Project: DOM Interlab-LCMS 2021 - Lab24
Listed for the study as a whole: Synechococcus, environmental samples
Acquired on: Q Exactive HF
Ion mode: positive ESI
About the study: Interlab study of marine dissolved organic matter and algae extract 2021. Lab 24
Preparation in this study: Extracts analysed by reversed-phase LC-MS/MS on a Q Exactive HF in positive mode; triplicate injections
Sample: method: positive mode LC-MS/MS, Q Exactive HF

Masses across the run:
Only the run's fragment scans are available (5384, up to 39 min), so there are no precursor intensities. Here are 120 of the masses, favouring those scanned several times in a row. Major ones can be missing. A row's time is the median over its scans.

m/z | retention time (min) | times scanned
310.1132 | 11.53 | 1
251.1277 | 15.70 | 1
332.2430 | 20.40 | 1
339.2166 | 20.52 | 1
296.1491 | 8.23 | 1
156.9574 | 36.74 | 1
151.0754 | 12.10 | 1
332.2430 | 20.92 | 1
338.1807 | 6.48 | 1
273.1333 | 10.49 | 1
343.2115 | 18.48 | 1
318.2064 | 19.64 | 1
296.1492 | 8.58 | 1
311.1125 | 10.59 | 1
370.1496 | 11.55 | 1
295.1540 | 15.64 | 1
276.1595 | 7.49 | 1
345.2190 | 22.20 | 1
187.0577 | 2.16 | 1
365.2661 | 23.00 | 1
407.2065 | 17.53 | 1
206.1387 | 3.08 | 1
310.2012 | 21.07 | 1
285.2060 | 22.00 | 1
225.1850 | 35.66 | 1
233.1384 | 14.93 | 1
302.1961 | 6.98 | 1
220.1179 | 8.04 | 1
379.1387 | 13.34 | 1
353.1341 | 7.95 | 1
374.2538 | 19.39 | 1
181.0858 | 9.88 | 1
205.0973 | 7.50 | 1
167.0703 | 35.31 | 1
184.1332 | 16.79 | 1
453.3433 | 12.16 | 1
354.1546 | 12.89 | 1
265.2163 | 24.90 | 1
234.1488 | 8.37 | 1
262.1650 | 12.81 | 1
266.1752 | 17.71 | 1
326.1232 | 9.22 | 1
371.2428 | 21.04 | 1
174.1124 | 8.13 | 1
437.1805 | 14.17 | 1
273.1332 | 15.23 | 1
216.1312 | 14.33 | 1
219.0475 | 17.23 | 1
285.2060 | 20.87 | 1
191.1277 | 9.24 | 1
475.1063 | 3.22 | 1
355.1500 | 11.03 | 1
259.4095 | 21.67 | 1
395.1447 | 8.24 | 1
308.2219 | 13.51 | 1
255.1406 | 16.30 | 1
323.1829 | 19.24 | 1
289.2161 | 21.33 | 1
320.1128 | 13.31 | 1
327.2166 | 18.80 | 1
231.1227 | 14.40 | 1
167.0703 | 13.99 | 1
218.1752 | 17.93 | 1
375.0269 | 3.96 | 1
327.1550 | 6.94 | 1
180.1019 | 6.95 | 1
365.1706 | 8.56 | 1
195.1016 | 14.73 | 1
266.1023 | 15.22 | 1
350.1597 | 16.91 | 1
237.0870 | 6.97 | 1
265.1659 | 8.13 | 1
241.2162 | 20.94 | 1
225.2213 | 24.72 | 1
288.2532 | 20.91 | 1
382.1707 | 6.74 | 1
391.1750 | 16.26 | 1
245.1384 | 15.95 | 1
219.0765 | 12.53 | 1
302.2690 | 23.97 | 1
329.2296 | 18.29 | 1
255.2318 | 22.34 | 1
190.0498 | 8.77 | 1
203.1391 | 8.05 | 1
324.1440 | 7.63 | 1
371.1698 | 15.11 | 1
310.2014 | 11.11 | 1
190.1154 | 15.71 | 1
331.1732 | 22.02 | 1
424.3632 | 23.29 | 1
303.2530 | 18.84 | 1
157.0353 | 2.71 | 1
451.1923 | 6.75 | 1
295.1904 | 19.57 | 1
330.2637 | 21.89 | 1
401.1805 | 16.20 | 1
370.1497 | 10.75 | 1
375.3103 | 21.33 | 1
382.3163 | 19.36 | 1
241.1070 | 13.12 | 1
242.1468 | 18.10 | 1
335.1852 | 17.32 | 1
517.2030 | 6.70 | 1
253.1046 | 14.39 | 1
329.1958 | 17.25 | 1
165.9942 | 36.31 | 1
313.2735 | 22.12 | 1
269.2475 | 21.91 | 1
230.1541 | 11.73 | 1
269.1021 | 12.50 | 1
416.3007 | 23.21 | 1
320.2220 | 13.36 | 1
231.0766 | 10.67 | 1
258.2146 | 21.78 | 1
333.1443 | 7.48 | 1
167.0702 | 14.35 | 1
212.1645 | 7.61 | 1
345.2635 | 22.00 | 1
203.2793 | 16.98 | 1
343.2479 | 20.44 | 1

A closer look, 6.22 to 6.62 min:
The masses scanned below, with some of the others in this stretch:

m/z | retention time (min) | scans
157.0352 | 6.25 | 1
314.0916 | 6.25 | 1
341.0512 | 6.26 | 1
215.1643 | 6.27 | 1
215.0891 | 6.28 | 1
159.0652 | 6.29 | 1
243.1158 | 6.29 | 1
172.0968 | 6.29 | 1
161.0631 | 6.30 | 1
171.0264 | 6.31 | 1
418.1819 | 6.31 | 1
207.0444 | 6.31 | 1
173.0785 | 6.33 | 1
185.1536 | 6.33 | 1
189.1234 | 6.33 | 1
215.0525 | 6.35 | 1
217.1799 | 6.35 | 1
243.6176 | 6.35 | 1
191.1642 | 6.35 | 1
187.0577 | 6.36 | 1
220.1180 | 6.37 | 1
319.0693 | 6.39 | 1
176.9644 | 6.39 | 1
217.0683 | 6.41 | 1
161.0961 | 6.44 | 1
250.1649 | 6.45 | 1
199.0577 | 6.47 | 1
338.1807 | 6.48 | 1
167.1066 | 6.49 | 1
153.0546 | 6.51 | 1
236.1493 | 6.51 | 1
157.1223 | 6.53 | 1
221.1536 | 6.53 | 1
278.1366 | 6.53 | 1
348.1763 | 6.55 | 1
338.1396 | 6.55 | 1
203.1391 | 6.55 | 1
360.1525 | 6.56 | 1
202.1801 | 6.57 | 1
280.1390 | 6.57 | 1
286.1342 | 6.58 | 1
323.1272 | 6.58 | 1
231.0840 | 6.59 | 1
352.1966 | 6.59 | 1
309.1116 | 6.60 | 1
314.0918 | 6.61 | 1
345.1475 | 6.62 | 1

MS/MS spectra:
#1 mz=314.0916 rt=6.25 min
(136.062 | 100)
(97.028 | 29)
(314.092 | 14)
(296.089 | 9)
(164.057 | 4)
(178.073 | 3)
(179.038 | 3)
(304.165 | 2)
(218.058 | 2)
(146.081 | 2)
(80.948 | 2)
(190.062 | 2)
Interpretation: Likely 5'-Deoxy-5'-(methylsulfinyl)adenosine, C[S+]([O-])CC1OC(n2cnc3c(N)ncnc32)C(O)C1O (C11H15N5O4S, [M+H]+). Confidence 0.70. Likely class: 5'-deoxyribonucleosides.
Peaks: 97.028 = C5H5O2+ | 136.062 = C5H6N5+ protonated adenine | 314.092 = C11H16N5O4S+ precursor
Structure candidates for C11H15N5O4S [M+H]+, most likely first: 5'-Deoxy-5'-(methylsulfinyl)adenosine, C[S+]([O-])CC1OC(n2cnc3c(N)ncnc32)C(O)C1O, p=70% | none of these, p=30%

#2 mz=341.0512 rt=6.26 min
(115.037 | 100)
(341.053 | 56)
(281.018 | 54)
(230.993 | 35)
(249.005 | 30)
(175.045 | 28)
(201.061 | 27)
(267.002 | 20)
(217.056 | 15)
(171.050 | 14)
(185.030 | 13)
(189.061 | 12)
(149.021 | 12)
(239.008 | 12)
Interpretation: Tentative composition C9H18NaO10S+. Confidence 0.53.
Peaks: 115.037 = C3H8NaO3+ | 171.050 = C4H11O7+ | 185.030 = C4H9O8+ | 201.061 = C5H13O8+ | 217.056 = C5H13O9+ | 249.005 = C6H10NaO7S+ | 341.053 = C9H18NaO10S+ precursor

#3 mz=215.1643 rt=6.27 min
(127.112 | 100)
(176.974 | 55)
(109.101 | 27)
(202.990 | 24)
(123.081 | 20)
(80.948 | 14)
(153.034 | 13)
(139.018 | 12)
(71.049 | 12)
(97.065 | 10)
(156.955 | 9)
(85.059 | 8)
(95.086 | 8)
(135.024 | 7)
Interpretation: C12H23O3+; most likely C12H22O3 as [M+H]+. No structure assigned. Confidence 0.90.
Peaks: 71.049 = C4H7O+ | 95.086 = C7H11+ | 97.065 = C6H9O+ | 109.101 = C8H13+ | 127.112 = C8H15O+

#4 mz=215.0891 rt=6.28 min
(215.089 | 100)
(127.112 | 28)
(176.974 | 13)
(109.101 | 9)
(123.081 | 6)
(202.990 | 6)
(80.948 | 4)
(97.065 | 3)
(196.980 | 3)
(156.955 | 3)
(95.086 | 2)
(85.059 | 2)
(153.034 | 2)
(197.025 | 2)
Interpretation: C8H16NaO5+; most likely C8H16O5 as [M+Na]+. No structure assigned. This scan alone may not settle the call. Confidence 0.79.
Peaks: 95.086 = C7H11+ | 97.065 = C6H9O+ | 123.081 = C8H11O+ | 215.089 = C8H16NaO5+ precursor

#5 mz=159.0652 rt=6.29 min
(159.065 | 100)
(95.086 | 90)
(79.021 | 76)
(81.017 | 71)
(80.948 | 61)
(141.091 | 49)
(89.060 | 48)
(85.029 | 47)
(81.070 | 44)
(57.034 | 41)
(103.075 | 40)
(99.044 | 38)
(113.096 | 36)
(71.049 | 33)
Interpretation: C7H11O4+; most likely C7H10O4 as [M+H]+. No structure assigned.

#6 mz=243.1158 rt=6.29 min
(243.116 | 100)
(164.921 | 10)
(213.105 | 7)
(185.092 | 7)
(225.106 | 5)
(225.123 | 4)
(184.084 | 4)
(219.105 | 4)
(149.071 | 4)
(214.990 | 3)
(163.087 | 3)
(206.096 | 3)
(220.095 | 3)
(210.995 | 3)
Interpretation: Precursor loses H2O to 225.106, CH2O to 213.105.

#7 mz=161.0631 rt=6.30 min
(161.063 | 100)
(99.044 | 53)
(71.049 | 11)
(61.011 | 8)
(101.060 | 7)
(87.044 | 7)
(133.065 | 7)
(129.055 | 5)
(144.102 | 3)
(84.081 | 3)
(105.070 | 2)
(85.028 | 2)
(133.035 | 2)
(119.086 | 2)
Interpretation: Tentative composition C7H13O2S+. This spectrum alone may not be enough to confirm it. Confidence 0.70.
Peaks: 61.011 = C2H5S+ | 71.049 = C4H7O+ | 87.044 = C4H7O2+ | 99.044 = C5H7O2+ | 101.060 = C5H9O2+ | 161.063 = C7H13O2S+ precursor

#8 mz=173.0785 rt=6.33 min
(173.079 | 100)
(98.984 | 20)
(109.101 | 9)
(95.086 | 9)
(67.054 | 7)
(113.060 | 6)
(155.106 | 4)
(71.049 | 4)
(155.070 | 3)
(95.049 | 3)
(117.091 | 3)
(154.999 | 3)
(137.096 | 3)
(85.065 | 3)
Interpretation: Tentative composition C6H14NaO4+.

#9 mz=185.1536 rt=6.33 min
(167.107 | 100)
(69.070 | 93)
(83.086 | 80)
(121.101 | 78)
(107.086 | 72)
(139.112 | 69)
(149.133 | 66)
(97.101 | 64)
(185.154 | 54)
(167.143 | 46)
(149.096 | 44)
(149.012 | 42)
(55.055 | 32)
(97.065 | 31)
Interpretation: Ion formula C11H21O2+; adduct and structure open. Confidence 1.00.
Peaks: 55.055 = C4H7+ | 69.070 = C5H9+ | 83.086 = C6H11+ | 97.065 = C6H9O+ | 97.101 = C7H13+ | 107.086 = C8H11+ | 121.101 = C9H13+ | 139.112 = C9H15O+ | 149.133 = C11H17+ | 167.143 = C11H19O+ | 185.154 = C11H21O2+ precursor

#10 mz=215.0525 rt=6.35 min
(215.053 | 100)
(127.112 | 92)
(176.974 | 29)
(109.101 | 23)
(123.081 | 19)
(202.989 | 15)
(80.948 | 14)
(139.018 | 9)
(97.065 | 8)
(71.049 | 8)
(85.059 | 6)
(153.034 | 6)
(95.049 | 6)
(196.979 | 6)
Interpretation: C7H12NaO6+; most likely C7H12O6 as [M+Na]+. No structure assigned.

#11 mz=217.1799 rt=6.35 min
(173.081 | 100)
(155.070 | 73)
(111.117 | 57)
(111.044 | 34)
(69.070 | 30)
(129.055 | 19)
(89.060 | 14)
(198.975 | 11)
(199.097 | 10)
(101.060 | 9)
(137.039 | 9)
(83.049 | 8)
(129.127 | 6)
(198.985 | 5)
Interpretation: C12H25O3+; most likely C12H24O3 as [M+H]+. No structure assigned.

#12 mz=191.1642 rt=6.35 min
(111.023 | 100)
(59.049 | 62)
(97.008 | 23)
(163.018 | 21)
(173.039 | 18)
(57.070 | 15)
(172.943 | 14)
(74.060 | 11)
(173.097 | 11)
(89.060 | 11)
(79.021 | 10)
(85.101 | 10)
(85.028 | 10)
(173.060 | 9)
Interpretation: C10H23O3+; most likely C10H22O3 as [M+H]+. No structure assigned.

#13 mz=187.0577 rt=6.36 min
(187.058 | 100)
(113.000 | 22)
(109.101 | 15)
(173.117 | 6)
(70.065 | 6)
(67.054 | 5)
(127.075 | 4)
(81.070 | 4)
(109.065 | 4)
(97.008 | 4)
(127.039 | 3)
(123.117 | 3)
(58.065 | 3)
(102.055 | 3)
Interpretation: Unassigned.

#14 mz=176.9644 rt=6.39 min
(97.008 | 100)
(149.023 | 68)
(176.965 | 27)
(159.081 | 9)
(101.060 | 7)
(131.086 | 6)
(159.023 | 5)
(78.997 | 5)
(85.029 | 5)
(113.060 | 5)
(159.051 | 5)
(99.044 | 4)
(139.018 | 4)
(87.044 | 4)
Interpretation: Precursor loses SO3 to 97.008.

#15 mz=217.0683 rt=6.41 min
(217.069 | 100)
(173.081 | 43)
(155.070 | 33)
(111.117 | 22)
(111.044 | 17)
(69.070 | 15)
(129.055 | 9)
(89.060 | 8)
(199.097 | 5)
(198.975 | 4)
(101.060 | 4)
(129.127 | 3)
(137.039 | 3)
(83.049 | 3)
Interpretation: Tentative composition C7H14NaO6+. Another ion of the same compound would help confirm this.

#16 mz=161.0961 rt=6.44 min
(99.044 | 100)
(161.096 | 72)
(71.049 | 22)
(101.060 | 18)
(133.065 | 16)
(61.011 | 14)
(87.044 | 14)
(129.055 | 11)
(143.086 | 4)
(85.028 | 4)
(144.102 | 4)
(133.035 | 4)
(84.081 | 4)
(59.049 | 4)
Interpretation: Ion formula C11H13O+; adduct and structure open. This scan alone may not settle the call.

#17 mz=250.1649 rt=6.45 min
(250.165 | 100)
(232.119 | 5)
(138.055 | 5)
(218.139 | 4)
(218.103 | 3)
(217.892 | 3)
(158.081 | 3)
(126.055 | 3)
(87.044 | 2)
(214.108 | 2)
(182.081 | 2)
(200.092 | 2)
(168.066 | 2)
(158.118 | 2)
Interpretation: Tentative composition C11H24NO5+. This spectrum alone may not be enough to confirm it.

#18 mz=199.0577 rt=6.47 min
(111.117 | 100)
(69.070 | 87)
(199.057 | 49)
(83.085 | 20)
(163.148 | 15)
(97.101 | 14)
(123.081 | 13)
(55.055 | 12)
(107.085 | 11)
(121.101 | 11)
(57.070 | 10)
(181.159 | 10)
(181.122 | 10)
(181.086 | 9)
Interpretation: Tentative composition C7H12NaO5+.

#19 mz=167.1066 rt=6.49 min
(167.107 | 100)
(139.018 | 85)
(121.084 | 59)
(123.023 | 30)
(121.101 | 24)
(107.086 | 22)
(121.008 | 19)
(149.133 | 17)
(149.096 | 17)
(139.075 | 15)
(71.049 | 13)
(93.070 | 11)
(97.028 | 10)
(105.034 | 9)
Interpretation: C10H15O2+; most likely C10H14O2 as [M+H]+. No structure assigned.

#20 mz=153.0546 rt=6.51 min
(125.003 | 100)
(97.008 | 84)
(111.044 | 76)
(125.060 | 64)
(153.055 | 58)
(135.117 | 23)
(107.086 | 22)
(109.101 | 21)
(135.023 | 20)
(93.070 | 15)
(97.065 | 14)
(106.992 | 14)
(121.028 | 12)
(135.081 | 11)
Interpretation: C8H9O3+; most likely C8H8O3 as [M+H]+. No structure assigned.

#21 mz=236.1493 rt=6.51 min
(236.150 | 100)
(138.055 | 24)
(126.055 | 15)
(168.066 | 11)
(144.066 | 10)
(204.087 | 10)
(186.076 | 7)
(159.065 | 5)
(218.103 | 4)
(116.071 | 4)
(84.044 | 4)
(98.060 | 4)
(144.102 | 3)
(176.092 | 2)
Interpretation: By mass alone: 144.102 C7H14NO2+, 116.071 C5H10NO2+.

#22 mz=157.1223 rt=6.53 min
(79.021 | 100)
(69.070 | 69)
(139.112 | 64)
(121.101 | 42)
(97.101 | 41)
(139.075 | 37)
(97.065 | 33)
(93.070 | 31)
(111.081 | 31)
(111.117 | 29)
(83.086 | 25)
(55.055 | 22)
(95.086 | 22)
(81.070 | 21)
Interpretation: C9H17O2+; most likely C9H16O2 as [M+H]+. No structure assigned. Confidence 0.95.
Peaks: 55.055 = C4H7+ | 69.070 = C5H9+ | 81.070 = C6H9+ | 83.086 = C6H11+ | 93.070 = C7H9+ | 95.086 = C7H11+ | 97.065 = C6H9O+ | 97.101 = C7H13+ | 111.081 = C7H11O+ | 111.117 = C8H15+ | 121.101 = C9H13+ | 139.112 = C9H15O+
Structure candidates for C9H16O2 [M+H]+, most likely first: Delta-nonalactone, CCCCC1CCCC(=O)O1, p=10% | none of these, p=90%

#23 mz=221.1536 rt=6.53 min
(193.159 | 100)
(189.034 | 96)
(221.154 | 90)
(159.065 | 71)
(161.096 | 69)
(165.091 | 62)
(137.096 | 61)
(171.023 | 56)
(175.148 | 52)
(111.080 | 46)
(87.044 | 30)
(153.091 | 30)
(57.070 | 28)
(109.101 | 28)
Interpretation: C14H21O2+; most likely C14H20O2 as [M+H]+. No structure assigned. Confidence 0.87.
Peaks: 57.070 = C4H9+ | 87.044 = C4H7O2+ | 109.101 = C8H13+ | 111.080 = C7H11O+ | 137.096 = C9H13O+ | 153.091 = C9H13O2+ | 161.096 = C11H13O+ | 165.091 = C10H13O2+ | 175.148 = C13H19+ | 193.159 = C13H21O+ | 221.154 = C14H21O2+ precursor

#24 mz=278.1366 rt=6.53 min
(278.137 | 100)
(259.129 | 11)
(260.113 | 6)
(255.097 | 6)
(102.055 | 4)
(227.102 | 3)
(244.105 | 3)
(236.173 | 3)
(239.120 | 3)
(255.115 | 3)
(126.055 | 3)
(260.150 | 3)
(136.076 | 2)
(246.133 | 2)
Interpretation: By mass alone: 136.076 C8H10NO+, 126.055 C6H8NO2+, 102.055 C4H8NO2+. Possible markers: 136.076 (tyrosine immonium).

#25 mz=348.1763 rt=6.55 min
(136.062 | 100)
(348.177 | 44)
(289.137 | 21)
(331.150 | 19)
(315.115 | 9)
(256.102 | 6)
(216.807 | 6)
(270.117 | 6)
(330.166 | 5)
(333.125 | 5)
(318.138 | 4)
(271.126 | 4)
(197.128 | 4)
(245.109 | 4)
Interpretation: Precursor loses NH3 to 331.150. By mass alone: 136.062 C5H6N5+. Possible markers: 136.062 (protonated adenine).

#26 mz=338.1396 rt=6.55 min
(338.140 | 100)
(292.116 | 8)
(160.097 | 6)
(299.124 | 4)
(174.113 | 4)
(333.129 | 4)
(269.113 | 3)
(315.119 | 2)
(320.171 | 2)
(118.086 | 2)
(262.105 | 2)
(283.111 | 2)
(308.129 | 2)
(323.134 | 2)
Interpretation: Precursor loses CH2O to 308.129. By mass alone: 174.113 C8H16NO3+, 160.097 C7H14NO3+, 118.086 C5H12NO2+.

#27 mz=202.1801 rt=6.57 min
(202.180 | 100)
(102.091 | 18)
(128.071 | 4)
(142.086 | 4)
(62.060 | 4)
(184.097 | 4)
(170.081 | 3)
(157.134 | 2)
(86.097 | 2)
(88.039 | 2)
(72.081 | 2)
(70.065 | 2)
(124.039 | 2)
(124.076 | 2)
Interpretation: [M+H]+ of C11H23NO2; a weak lead is 4-Hydroxy-1-(2-hydroxyethyl)-2,2,6,6-tetramethylpiperidine, CC1(C)CC(O)CC(C)(C)N1CCO or something close to it. Confidence 0.52.
Peaks: 62.060 = C2H8NO+ | 70.065 = C4H8N+ | 72.081 = C4H10N+ | 86.097 = C5H12N+ | 88.039 = C3H6NO2+ | 102.091 = C5H12NO+ | 202.180 = C11H24NO2+ precursor
Structure candidates for C11H23NO2 [M+H]+, most likely first: 4-Hydroxy-1-(2-hydroxyethyl)-2,2,6,6-tetramethylpiperidine, CC1(C)CC(O)CC(C)(C)N1CCO, p=27% | none of these, p=73%

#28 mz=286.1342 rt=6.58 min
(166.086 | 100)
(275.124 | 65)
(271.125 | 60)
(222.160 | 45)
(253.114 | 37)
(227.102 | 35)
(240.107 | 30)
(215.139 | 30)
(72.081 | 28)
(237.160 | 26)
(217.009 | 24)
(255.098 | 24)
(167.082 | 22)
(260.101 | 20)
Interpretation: By mass alone: 167.082 C8H11N2O2+, 72.081 C4H10N+.

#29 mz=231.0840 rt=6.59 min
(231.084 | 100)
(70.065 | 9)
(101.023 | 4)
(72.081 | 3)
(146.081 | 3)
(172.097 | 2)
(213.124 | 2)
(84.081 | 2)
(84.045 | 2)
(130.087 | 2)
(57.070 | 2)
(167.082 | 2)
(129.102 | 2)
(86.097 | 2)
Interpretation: By mass alone: 167.082 C8H11N2O2+, 84.081 C5H10N+, 84.045 C4H6NO+, 72.081 C4H10N+, 70.065 C4H8N+, 57.070 C4H9+. Possible markers: 84.081 (lysine or pipecolate immonium), 84.045 (glutamate or glutamine fragment), 70.065 (proline immonium).

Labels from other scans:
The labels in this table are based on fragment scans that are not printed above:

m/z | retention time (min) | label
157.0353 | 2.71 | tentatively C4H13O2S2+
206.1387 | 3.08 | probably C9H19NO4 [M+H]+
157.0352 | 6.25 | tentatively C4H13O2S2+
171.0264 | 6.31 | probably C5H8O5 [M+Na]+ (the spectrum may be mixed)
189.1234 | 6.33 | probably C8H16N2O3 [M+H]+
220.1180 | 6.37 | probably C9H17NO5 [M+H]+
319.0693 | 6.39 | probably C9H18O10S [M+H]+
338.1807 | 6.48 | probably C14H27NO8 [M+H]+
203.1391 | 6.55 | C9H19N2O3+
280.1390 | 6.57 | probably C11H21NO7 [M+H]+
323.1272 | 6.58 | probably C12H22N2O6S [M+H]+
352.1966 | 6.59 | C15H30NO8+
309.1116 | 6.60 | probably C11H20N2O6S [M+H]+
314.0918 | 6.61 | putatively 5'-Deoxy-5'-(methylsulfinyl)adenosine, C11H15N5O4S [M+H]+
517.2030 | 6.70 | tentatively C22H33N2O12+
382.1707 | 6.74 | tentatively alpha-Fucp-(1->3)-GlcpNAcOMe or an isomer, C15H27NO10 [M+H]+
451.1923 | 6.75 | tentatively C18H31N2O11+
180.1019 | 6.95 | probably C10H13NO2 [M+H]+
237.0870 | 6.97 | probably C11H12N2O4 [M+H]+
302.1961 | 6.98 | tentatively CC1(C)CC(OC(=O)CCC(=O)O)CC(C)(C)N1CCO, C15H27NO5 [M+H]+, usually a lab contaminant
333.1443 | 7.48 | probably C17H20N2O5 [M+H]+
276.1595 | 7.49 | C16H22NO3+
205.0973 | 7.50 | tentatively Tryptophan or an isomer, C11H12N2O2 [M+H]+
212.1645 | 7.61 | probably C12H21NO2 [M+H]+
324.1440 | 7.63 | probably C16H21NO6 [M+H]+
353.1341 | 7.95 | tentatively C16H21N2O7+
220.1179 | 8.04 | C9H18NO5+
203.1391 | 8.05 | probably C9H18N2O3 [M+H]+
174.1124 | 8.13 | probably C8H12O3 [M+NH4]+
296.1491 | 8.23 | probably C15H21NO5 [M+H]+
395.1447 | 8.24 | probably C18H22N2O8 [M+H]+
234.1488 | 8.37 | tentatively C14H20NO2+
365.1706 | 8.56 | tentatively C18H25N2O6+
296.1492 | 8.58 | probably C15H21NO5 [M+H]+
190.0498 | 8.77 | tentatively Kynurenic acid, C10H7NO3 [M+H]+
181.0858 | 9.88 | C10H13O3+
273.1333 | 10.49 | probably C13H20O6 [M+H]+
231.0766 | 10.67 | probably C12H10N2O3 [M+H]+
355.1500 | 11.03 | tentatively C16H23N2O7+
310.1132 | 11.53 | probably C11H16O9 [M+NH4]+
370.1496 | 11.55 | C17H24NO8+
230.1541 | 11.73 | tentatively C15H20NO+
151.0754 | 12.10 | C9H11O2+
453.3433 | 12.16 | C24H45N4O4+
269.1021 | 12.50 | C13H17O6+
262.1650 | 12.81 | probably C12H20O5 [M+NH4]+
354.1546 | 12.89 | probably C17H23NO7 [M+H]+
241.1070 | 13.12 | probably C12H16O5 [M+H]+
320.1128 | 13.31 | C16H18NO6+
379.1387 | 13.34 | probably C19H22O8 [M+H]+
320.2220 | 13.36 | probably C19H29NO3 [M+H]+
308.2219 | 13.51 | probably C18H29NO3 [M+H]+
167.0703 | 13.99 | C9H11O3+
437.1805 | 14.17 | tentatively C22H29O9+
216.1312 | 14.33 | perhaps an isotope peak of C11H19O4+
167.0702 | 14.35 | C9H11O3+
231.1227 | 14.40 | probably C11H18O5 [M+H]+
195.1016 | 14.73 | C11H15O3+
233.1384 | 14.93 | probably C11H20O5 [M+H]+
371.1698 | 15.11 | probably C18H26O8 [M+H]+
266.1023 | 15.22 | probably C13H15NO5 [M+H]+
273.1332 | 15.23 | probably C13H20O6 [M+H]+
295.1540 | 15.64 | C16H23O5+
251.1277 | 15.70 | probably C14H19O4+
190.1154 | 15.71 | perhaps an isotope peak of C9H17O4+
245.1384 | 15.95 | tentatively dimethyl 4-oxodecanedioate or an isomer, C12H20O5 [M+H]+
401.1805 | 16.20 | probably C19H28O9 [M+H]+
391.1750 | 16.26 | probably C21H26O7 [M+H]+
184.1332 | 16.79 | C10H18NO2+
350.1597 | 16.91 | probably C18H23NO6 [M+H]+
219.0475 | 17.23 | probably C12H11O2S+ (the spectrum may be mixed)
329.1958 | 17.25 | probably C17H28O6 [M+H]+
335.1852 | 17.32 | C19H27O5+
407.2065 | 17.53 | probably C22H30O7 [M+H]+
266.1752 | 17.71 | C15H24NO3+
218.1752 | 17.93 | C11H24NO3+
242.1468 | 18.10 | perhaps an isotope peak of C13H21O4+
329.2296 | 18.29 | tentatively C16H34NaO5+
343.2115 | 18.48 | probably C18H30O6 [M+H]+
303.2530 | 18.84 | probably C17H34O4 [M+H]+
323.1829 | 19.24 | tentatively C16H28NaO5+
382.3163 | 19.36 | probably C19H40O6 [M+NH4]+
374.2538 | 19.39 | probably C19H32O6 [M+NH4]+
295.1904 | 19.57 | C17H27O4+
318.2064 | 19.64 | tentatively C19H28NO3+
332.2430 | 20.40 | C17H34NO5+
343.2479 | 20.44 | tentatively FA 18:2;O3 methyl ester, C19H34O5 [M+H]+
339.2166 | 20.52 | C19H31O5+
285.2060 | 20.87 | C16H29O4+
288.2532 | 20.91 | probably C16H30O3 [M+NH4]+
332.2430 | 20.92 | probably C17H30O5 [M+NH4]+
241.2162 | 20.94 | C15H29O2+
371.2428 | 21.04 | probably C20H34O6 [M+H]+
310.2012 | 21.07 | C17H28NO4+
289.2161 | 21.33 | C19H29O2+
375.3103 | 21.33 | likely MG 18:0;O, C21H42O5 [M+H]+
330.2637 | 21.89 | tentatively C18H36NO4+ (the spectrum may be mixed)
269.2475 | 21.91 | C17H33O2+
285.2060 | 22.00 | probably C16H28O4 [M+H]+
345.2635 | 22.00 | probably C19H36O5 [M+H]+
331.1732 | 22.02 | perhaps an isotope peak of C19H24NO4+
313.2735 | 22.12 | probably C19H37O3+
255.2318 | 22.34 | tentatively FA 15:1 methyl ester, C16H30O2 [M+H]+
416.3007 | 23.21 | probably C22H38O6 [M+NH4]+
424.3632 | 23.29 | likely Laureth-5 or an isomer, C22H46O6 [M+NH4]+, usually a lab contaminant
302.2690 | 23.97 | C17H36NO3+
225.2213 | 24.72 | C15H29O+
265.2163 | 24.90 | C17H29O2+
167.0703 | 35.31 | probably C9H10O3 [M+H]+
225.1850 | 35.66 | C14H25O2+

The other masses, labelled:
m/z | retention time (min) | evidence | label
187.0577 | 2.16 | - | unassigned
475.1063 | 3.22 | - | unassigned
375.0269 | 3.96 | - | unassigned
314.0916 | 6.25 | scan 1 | likely 5'-Deoxy-5'-(methylsulfinyl)adenosine, C11H15N5O4S [M+H]+
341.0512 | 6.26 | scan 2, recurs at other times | tentatively C9H18NaO10S+ (perhaps background, or a peak's tail)
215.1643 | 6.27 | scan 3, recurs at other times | probably C12H22O3 [M+H]+ (perhaps background, or a peak's tail)
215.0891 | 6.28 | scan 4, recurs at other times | probably C8H16O5 [M+Na]+ (perhaps background, or a peak's tail)
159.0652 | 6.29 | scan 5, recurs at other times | probably C7H10O4 [M+H]+ (perhaps background, or a peak's tail)
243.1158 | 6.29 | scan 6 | unassigned
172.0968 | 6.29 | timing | probably [M+H-NH3]+ of the molecule that gives 189.1234 (C8H16N2O3)
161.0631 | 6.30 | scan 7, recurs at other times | tentatively C7H13O2S+ (perhaps background, or a peak's tail)
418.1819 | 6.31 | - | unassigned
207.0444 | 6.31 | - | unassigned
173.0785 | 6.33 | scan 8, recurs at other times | tentatively C6H14NaO4+ (perhaps background, or a peak's tail)
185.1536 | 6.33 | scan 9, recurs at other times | C11H21O2+ (perhaps background, or a peak's tail)
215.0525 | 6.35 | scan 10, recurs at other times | probably C7H12O6 [M+Na]+ (perhaps background, or a peak's tail)
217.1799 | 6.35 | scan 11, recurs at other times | probably C12H24O3 [M+H]+ (perhaps background, or a peak's tail)
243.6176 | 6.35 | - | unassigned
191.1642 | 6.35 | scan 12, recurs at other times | probably C10H22O3 [M+H]+ (perhaps background, or a peak's tail)
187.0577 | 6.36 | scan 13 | unassigned
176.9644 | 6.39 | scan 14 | unassigned
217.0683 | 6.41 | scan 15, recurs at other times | tentatively C7H14NaO6+ (perhaps background, or a peak's tail)
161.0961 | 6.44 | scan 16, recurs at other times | probably C11H13O+ (perhaps background, or a peak's tail)
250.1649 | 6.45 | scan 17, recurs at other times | tentatively C11H24NO5+ (perhaps background, or a peak's tail)
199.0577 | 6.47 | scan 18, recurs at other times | tentatively C7H12NaO5+ (perhaps background, or a peak's tail)
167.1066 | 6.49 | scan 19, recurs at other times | probably C10H14O2 [M+H]+ (perhaps background, or a peak's tail)
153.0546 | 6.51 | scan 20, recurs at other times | probably C8H8O3 [M+H]+ (perhaps background, or a peak's tail)
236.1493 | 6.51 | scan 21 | unassigned
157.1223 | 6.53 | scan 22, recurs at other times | probably C9H16O2 [M+H]+ (perhaps background, or a peak's tail)
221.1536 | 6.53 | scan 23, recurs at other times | probably C14H20O2 [M+H]+ (perhaps background, or a peak's tail)
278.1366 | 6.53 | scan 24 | unassigned
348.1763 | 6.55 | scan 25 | unassigned
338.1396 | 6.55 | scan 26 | unassigned
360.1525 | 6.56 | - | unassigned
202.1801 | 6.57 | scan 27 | tentatively 4-Hydroxy-1-(2-hydroxyethyl)-2,2,6,6-tetramethylpiperidine or an isomer, C11H23NO2 [M+H]+, usually a lab contaminant
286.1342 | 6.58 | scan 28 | unassigned
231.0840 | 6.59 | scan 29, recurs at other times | unassigned (perhaps background, or a peak's tail)
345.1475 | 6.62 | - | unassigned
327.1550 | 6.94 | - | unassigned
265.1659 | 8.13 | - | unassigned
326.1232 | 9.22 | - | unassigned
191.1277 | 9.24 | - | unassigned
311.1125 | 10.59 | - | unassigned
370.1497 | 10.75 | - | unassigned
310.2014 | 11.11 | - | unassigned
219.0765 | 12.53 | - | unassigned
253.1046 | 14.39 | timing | probably [M+Na]+ of the molecule that gives 231.1227 (C11H18O5)
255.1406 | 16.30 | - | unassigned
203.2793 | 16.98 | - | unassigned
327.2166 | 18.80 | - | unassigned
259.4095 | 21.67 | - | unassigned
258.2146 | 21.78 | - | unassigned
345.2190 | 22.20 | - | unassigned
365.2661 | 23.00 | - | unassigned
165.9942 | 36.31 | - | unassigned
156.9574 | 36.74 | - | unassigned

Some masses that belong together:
- At 6.33 min, 2 masses probably come from one molecule, C8H16N2O3: 189.1234 [M+H]+ and 172.0968 [M+H-NH3]+.
- At 14.40 min, 2 masses probably come from one molecule, C11H18O5: 231.1227 [M+H]+ and 253.1046 [M+Na]+.